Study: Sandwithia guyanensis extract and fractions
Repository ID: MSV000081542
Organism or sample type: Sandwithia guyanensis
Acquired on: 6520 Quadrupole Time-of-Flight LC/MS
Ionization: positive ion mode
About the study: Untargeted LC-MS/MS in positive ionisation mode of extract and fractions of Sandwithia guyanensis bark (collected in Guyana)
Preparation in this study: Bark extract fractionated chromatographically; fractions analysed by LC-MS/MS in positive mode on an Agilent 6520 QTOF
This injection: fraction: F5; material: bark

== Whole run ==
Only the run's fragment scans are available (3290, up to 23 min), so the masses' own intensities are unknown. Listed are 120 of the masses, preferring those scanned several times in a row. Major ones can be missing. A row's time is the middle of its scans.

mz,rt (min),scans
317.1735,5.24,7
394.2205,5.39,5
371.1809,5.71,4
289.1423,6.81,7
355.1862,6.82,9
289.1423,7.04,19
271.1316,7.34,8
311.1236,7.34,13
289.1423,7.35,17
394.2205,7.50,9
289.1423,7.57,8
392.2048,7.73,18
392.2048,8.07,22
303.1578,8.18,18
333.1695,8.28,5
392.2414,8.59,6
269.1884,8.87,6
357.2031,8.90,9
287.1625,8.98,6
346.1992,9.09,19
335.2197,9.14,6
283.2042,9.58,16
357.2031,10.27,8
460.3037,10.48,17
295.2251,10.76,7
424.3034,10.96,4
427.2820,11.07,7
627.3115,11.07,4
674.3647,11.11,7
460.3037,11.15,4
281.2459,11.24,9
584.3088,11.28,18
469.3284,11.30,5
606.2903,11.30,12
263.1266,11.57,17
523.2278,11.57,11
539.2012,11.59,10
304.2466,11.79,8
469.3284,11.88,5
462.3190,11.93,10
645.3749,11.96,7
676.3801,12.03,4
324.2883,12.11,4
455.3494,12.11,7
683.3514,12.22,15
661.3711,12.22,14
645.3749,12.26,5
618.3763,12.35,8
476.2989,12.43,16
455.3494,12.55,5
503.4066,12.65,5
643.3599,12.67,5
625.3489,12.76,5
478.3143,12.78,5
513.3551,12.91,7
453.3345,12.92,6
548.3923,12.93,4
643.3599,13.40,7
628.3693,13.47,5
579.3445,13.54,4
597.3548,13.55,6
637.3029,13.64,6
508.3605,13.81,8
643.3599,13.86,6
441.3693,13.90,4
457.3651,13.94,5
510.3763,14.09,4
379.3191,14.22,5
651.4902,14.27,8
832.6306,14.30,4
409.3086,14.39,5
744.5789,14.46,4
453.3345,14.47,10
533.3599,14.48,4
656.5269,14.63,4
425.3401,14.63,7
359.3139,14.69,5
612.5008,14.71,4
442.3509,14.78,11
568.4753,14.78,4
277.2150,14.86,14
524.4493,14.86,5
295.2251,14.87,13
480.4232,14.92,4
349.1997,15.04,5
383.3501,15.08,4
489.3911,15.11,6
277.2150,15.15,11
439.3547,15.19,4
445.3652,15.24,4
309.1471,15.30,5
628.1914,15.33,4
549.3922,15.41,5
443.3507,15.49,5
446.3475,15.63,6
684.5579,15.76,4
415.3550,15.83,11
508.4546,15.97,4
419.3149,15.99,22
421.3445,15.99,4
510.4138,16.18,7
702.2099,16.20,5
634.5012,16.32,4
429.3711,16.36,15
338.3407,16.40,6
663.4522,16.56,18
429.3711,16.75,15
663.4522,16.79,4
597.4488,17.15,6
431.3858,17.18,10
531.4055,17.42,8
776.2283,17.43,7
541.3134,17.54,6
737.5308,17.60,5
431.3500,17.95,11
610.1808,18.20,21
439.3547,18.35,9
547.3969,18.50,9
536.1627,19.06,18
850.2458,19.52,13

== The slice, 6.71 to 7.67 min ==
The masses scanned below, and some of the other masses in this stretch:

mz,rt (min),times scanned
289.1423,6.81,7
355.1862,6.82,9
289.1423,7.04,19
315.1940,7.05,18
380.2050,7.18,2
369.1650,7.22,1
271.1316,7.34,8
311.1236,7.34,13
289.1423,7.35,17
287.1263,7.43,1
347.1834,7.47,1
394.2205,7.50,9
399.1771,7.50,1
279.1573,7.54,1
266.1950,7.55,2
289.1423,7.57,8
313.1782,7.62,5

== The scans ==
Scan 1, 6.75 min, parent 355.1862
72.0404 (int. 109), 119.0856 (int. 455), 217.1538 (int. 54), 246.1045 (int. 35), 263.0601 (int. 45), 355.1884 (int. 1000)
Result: The ion is C20H28NaO4+. A better scan would help confirm this.
Assigned peaks:
- 119.0856 = C9H11+
- 355.1884 = precursor

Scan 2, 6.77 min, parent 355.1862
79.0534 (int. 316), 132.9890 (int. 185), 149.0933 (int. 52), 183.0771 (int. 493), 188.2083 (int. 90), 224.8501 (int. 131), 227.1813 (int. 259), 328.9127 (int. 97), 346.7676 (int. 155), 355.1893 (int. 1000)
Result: Tentative composition C20H28NaO4+.

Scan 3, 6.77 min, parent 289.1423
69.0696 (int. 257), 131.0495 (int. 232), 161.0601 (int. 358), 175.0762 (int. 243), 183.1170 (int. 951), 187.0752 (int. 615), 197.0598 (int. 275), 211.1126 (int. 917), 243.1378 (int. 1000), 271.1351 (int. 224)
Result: The ion is C17H21O4+.
Assigned peaks:
- 69.0696 = C5H9+
- 131.0495 = C9H7O+
- 161.0601 = C10H9O2+
- 175.0762 = C11H11O2+
- 183.1170 = C14H15+
- 187.0752 = C12H11O2+
- 211.1126 = C15H15O+ (C2H6O3 lost)
- 243.1378 = C16H19O2+ (CH2O2 lost)

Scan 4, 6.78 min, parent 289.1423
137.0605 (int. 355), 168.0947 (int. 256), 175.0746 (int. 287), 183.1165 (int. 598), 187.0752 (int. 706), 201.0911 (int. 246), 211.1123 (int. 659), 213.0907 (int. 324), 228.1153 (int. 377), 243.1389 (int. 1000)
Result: The ion is C17H21O4+.
Assigned peaks:
- 137.0605 = C8H9O2+
- 175.0746 = C11H11O2+
- 183.1165 = C14H15+
- 187.0752 = C12H11O2+
- 201.0911 = C13H13O2+ (C4H8O2 lost)
- 211.1123 = C15H15O+ (C2H6O3 lost)
- 213.0907 = C14H13O2+ (C3H8O2 lost)
- 228.1153 = C15H16O2+•
- 243.1389 = C16H19O2+ (CH2O2 lost)

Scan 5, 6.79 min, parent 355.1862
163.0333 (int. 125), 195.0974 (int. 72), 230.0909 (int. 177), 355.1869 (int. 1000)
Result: Tentative composition C20H28NaO4+.

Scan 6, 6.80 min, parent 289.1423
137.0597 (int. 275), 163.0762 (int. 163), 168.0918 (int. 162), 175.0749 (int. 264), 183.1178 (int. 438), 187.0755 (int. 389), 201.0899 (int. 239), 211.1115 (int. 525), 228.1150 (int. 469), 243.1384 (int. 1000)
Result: The ion is C17H21O4+.
Assigned peaks:
- 137.0597 = C8H9O2+
- 163.0762 = C10H11O2+
- 175.0749 = C11H11O2+
- 183.1178 = C14H15+
- 187.0755 = C12H11O2+
- 211.1115 = C15H15O+ (C2H6O3 lost)
- 228.1150 = C15H16O2+•
- 243.1384 = C16H19O2+ (CH2O2 lost)

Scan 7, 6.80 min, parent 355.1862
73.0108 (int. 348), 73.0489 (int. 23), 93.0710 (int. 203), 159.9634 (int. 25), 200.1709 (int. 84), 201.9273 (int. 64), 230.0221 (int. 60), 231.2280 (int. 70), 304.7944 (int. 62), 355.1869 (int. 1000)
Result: Tentative composition C20H28NaO4+. A better scan would help confirm this.

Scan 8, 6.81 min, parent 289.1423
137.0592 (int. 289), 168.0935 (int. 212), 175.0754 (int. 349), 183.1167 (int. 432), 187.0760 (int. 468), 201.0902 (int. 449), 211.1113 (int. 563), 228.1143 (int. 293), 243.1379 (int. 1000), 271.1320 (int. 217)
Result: The ion is C17H21O4+.
Assigned peaks:
- 137.0592 = C8H9O2+
- 168.0935 = C13H12+•
- 175.0754 = C11H11O2+
- 183.1167 = C14H15+
- 187.0760 = C12H11O2+
- 201.0902 = C13H13O2+ (C4H8O2 lost)
- 211.1113 = C15H15O+ (C2H6O3 lost)
- 228.1143 = C15H16O2+•
- 243.1379 = C16H19O2+ (CH2O2 lost)
- 271.1320 = C17H19O3+ (H2O lost)

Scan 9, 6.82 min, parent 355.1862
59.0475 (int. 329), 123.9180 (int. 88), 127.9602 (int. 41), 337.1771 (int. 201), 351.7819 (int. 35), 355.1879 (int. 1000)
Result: Tentative composition C20H28NaO4+. A better scan would help confirm this.

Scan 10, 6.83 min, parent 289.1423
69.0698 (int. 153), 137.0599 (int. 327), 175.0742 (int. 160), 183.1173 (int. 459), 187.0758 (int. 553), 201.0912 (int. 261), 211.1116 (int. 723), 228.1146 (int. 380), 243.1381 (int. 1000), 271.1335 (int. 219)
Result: The ion is C17H21O4+.
Assigned peaks:
- 69.0698 = C5H9+
- 137.0599 = C8H9O2+
- 183.1173 = C14H15+
- 187.0758 = C12H11O2+
- 201.0912 = C13H13O2+ (C4H8O2 lost)
- 211.1116 = C15H15O+ (C2H6O3 lost)
- 228.1146 = C15H16O2+•
- 243.1381 = C16H19O2+ (CH2O2 lost)
- 271.1335 = C17H19O3+ (H2O lost)

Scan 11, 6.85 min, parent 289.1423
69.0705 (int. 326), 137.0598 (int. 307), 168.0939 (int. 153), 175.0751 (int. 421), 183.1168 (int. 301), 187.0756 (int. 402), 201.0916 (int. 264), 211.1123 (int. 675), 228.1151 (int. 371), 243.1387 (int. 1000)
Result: The ion is C17H21O4+.
Assigned peaks:
- 69.0705 = C5H9+
- 137.0598 = C8H9O2+
- 168.0939 = C13H12+•
- 175.0751 = C11H11O2+
- 183.1168 = C14H15+
- 187.0756 = C12H11O2+
- 201.0916 = C13H13O2+ (C4H8O2 lost)
- 211.1123 = C15H15O+ (C2H6O3 lost)
- 228.1151 = C15H16O2+•
- 243.1387 = C16H19O2+ (CH2O2 lost)

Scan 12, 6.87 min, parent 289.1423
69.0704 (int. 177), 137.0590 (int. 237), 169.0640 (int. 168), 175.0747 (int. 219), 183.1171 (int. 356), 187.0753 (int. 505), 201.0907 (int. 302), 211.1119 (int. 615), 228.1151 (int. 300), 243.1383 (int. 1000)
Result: The ion is C17H21O4+.
Assigned peaks:
- 69.0704 = C5H9+
- 137.0590 = C8H9O2+
- 169.0640 = C12H9O+
- 175.0747 = C11H11O2+
- 183.1171 = C14H15+
- 187.0753 = C12H11O2+
- 201.0907 = C13H13O2+ (C4H8O2 lost)
- 211.1119 = C15H15O+ (C2H6O3 lost)
- 228.1151 = C15H16O2+•
- 243.1383 = C16H19O2+ (CH2O2 lost)

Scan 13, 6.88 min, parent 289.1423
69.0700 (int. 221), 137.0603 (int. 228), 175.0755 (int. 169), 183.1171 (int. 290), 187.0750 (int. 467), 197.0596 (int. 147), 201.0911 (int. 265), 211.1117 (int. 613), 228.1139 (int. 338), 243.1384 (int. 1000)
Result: Ion C17H21O4+, likely [M+H]+ of C17H20O4; structure open.
Assigned peaks:
- 69.0700 = C5H9+
- 137.0603 = C8H9O2+
- 175.0755 = C11H11O2+
- 183.1171 = C14H15+
- 187.0750 = C12H11O2+
- 201.0911 = C13H13O2+ (C4H8O2 lost)
- 211.1117 = C15H15O+ (C2H6O3 lost)
- 228.1139 = C15H16O2+•
- 243.1384 = C16H19O2+ (CH2O2 lost)

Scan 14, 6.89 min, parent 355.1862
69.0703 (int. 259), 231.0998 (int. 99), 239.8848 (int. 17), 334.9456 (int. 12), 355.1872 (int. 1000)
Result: The ion is C20H28NaO4+.
Assigned peaks:
- 69.0703 = C5H9+
- 231.0998 = C12H16NaO3+
- 355.1872 = precursor

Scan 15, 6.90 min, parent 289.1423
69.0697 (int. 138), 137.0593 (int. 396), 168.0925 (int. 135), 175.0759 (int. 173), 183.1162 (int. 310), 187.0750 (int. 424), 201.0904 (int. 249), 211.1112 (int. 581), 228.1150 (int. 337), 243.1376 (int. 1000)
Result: Ion C17H21O4+, likely [M+H]+ of C17H20O4; structure open.
Assigned peaks:
- 69.0697 = C5H9+
- 137.0593 = C8H9O2+
- 168.0925 = C13H12+•
- 175.0759 = C11H11O2+
- 183.1162 = C14H15+
- 187.0750 = C12H11O2+
- 201.0904 = C13H13O2+ (C4H8O2 lost)
- 211.1112 = C15H15O+ (C2H6O3 lost)
- 228.1150 = C15H16O2+•
- 243.1376 = C16H19O2+ (CH2O2 lost)

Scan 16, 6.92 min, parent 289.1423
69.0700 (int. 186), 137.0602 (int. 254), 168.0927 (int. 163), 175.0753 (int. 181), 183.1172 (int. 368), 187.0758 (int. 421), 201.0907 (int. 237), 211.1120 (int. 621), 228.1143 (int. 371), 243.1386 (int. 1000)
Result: Ion C17H21O4+, likely [M+H]+ of C17H20O4; structure open.
Assigned peaks:
- 69.0700 = C5H9+
- 137.0602 = C8H9O2+
- 168.0927 = C13H12+•
- 175.0753 = C11H11O2+
- 183.1172 = C14H15+
- 187.0758 = C12H11O2+
- 201.0907 = C13H13O2+ (C4H8O2 lost)
- 211.1120 = C15H15O+ (C2H6O3 lost)
- 228.1143 = C15H16O2+•
- 243.1386 = C16H19O2+ (CH2O2 lost)

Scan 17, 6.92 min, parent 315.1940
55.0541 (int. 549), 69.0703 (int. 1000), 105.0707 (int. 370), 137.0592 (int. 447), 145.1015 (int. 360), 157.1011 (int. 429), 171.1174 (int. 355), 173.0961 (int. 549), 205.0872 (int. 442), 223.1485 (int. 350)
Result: The ion is C20H27O3+.
Assigned peaks:
- 55.0541 = C4H7+
- 69.0703 = C5H9+
- 105.0707 = C8H9+
- 137.0592 = C8H9O2+
- 145.1015 = C11H13+
- 157.1011 = C12H13+
- 171.1174 = C13H15+
- 173.0961 = C12H13O+
- 223.1485 = C17H19+ (C3H8O3 lost)

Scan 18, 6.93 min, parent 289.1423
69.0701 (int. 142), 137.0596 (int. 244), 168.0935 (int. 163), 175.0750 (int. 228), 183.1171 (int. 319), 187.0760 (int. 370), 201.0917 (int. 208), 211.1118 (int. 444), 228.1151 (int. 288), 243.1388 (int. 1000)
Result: Ion C17H21O4+, likely [M+H]+ of C17H20O4; structure open.
Assigned peaks:
- 69.0701 = C5H9+
- 137.0596 = C8H9O2+
- 168.0935 = C13H12+•
- 175.0750 = C11H11O2+
- 183.1171 = C14H15+
- 187.0760 = C12H11O2+
- 201.0917 = C13H13O2+ (C4H8O2 lost)
- 211.1118 = C15H15O+ (C2H6O3 lost)
- 228.1151 = C15H16O2+•
- 243.1388 = C16H19O2+ (CH2O2 lost)

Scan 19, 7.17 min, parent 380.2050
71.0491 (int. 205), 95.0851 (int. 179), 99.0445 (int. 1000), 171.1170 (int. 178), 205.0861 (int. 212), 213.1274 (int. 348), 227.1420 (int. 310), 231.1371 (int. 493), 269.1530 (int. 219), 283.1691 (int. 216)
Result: Ion C20H30NO6+, likely [M+NH4]+ of C20H26O6; structure open.
Assigned peaks:
- 71.0491 = C4H7O+
- 95.0851 = C7H11+
- 99.0445 = C5H7O2+
- 171.1170 = C13H15+
- 205.0861 = C12H13O3+
- 213.1274 = C15H17O+
- 231.1371 = C15H19O2+
- 269.1530 = C18H21O2+
- 283.1691 = C19H23O2+
Ranked candidates for C20H26O6 [M+NH4]+:
- Eupatoriopicrine, C=C1C(=O)OC2C=C(C)CCC=C(C)CC(OC(=O)C(=CCO)CO)C12: 41%
- other: 59%

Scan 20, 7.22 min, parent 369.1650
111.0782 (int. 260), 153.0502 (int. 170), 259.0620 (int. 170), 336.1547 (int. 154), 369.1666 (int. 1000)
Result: The ion is C20H26NaO5+. Another ion of the same compound would help confirm this.

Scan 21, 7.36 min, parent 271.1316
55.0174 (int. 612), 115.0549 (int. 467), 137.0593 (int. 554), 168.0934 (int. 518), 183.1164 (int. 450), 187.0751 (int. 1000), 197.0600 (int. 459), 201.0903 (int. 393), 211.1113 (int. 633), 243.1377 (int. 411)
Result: The ion is C17H19O3+.
Assigned peaks:
- 55.0174 = C3H3O+
- 115.0549 = C9H7+
- 137.0593 = C8H9O2+
- 168.0934 = C13H12+•
- 183.1164 = C14H15+ (C3H4O3 lost)
- 187.0751 = C12H11O2+ (C5H8O lost)
- 197.0600 = C13H9O2+ (C4H10O lost)
- 201.0903 = C13H13O2+ (C4H6O lost)
- 211.1113 = C15H15O+ (C2H4O2 lost)
- 243.1377 = C16H19O2+ (CO lost)

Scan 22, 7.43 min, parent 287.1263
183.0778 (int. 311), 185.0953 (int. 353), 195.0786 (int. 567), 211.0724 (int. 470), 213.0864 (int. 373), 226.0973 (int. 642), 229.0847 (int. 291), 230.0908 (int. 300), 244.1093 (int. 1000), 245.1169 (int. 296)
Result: The ion is C17H19O4+.

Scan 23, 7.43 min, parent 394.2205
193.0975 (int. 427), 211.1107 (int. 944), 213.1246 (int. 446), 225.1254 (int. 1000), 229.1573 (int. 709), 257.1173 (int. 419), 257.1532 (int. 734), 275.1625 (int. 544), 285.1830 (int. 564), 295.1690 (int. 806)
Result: The ion is C21H32NO6+. A better scan would help confirm this.

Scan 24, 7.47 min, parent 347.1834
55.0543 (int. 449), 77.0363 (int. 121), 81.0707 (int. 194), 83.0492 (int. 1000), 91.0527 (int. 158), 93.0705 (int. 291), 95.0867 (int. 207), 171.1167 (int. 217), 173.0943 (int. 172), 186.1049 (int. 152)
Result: Ion C20H27O5+, likely [M+H]+ of C20H26O5; structure open.
Assigned peaks:
- 55.0543 = C4H7+
- 81.0707 = C6H9+
- 83.0492 = C5H7O+
- 93.0705 = C7H9+
- 171.1167 = C13H15+
- 186.1049 = C13H14O+•
Ranked candidates:
- Senecioylplenolin, CC(C)=CC(=O)OC1C2C(CC(C)C3C=CC(=O)C31C)OC(=O)C2C as [M+H]+: 13%
- CC(C)=CC(=O)OC1C2C(CC(C)C3C(O)CC(=O)C13C)OC(=O)C2C as [M+H-H2O]+: 9%
- Brevilin a, CC=C(C)C(=O)OC1C2C(CC(C)C3C=CC(=O)C31C)OC(=O)C2C as [M+H]+: 7%
- other: 71%

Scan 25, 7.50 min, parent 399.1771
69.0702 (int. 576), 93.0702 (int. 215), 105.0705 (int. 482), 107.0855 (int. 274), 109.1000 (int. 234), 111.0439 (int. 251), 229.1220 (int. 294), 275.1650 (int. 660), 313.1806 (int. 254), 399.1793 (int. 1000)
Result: Small ions: 107.0855 C8H11+, 105.0705 C8H9+, 93.0702 C7H9+, 69.0702 C5H9+.

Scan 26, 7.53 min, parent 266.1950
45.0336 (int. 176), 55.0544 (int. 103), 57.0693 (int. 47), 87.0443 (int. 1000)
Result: Ion C12H28NO5+, likely [M+NH4]+ of C12H24O5; structure open.
Assigned peaks:
- 45.0336 = C2H5O+
- 55.0544 = C4H7+
- 57.0693 = C4H9+
- 87.0443 = C4H7O2+

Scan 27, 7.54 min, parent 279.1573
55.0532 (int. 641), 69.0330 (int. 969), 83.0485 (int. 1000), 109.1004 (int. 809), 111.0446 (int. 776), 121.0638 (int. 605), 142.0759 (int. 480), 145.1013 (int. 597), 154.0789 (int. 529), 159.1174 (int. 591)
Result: The ion is C16H23O4+.
Assigned peaks:
- 69.0330 = C4H5O+
- 83.0485 = C5H7O+
- 109.1004 = C8H13+
- 111.0446 = C6H7O2+
- 145.1013 = C11H13+
- 159.1174 = C12H15+

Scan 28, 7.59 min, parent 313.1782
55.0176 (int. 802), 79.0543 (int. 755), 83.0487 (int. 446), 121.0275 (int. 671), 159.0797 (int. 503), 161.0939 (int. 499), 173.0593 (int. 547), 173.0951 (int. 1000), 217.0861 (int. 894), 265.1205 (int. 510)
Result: The ion is C20H25O3+.

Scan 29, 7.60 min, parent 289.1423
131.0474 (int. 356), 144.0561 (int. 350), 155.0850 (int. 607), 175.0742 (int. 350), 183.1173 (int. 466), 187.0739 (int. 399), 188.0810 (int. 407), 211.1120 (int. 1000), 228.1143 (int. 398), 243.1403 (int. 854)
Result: The ion is C17H21O4+. A better scan would help confirm this.

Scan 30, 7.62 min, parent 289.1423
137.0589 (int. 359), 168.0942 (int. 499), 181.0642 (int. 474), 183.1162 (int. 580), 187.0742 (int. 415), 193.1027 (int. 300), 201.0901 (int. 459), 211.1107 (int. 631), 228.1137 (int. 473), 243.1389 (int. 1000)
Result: Ion C17H21O4+, likely [M+H]+ of C17H20O4; structure open.
Assigned peaks:
- 137.0589 = C8H9O2+
- 168.0942 = C13H12+•
- 183.1162 = C14H15+
- 201.0901 = C13H13O2+ (C4H8O2 lost)
- 228.1137 = C15H16O2+•
- 243.1389 = C16H19O2+ (CH2O2 lost)
Ranked candidates for C17H22O5 [M+H-H2O]+:
- Matricin, CC(=O)OC1CC(C)=C2C=CC(C)(O)C2C2OC(=O)C(C)C12: 19%
- Gaillardin, C=C1C(=O)OC2C=C(C)C3C(OC(C)=O)CC(C)(O)C3CC12: 10%
- C=C1C(=O)OC2C1C(OC(C)=O)CC1(C)C(O)CC=C(C)C21: 6%
- cumambrin A, C=C1C(=O)OC2C1C(OC(C)=O)CC(C)(O)C1CC=C(C)C21: 4%
- other: 61%

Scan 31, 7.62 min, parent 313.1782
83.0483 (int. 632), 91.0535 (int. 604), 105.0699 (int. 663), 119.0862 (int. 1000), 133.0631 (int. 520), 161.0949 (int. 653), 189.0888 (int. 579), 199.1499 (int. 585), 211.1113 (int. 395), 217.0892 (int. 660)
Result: The ion is C20H25O3+.

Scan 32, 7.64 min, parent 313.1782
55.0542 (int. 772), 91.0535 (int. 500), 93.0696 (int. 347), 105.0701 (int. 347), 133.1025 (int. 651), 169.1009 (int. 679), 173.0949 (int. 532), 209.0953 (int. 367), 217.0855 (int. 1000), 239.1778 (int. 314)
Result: The ion is C20H25O3+.
Assigned peaks:
- 55.0542 = C4H7+
- 91.0535 = C7H7+
- 93.0696 = C7H9+
- 105.0701 = C8H9+
- 169.1009 = C13H13+
- 209.0953 = C15H13O+
- 217.0855 = C13H13O3+ (C7H12 lost)
Ranked candidates for C20H24O3 [M+H]+:
- trenbolone acetate, CC(=O)OC1CCC2C3CCC4=CC(=O)CCC4=C3C=CC12C: 24%
- other: 76%

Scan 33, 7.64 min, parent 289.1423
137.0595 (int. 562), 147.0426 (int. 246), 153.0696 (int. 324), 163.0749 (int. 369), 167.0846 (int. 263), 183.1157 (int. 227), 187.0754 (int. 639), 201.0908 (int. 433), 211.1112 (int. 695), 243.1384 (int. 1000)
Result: Ion C17H21O4+, likely [M+H]+ of C17H20O4; structure open.
Assigned peaks:
- 137.0595 = C8H9O2+
- 153.0696 = C12H9+
- 163.0749 = C10H11O2+
- 187.0754 = C12H11O2+
- 201.0908 = C13H13O2+ (C4H8O2 lost)
- 211.1112 = C15H15O+ (C2H6O3 lost)
- 243.1384 = C16H19O2+ (CH2O2 lost)

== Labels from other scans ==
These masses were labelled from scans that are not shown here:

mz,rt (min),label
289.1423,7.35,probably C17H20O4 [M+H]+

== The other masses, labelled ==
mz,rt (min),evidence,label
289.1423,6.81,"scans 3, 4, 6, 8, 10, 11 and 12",C17H21O4+
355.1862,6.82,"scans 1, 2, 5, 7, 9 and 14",probably C20H28NaO4+
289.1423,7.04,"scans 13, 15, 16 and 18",probably C17H20O4 [M+H]+
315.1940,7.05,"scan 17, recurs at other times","C20H27O3+ (perhaps background, or a peak's tail)"
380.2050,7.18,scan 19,probably C20H26O6 [M+NH4]+
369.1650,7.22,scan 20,probably C20H26NaO5+
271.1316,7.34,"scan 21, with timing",probably [M+H-H2O]+ of the molecule that gives 289.1423 (C17H20O4)
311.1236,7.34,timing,probably [M+Na]+ of the molecule that gives 289.1423 (C17H20O4)
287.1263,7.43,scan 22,probably C17H19O4+
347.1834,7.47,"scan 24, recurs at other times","probably C20H26O5 [M+H]+ (perhaps background, or a peak's tail)"
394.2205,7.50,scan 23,probably C21H32NO6+
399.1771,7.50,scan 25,unassigned
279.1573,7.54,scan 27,C16H23O4+
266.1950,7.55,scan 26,probably C12H24O5 [M+NH4]+
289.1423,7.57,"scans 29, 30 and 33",probably C17H20O4 [M+H]+
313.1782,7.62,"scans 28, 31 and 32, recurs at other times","probably C20H25O3+ (perhaps background, or a peak's tail)"

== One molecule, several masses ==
- At 7.35 min, 3 masses probably come from one molecule, C17H20O4: 289.1423 [M+H]+, 311.1236 [M+Na]+ and 271.1316 [M+H-H2O]+.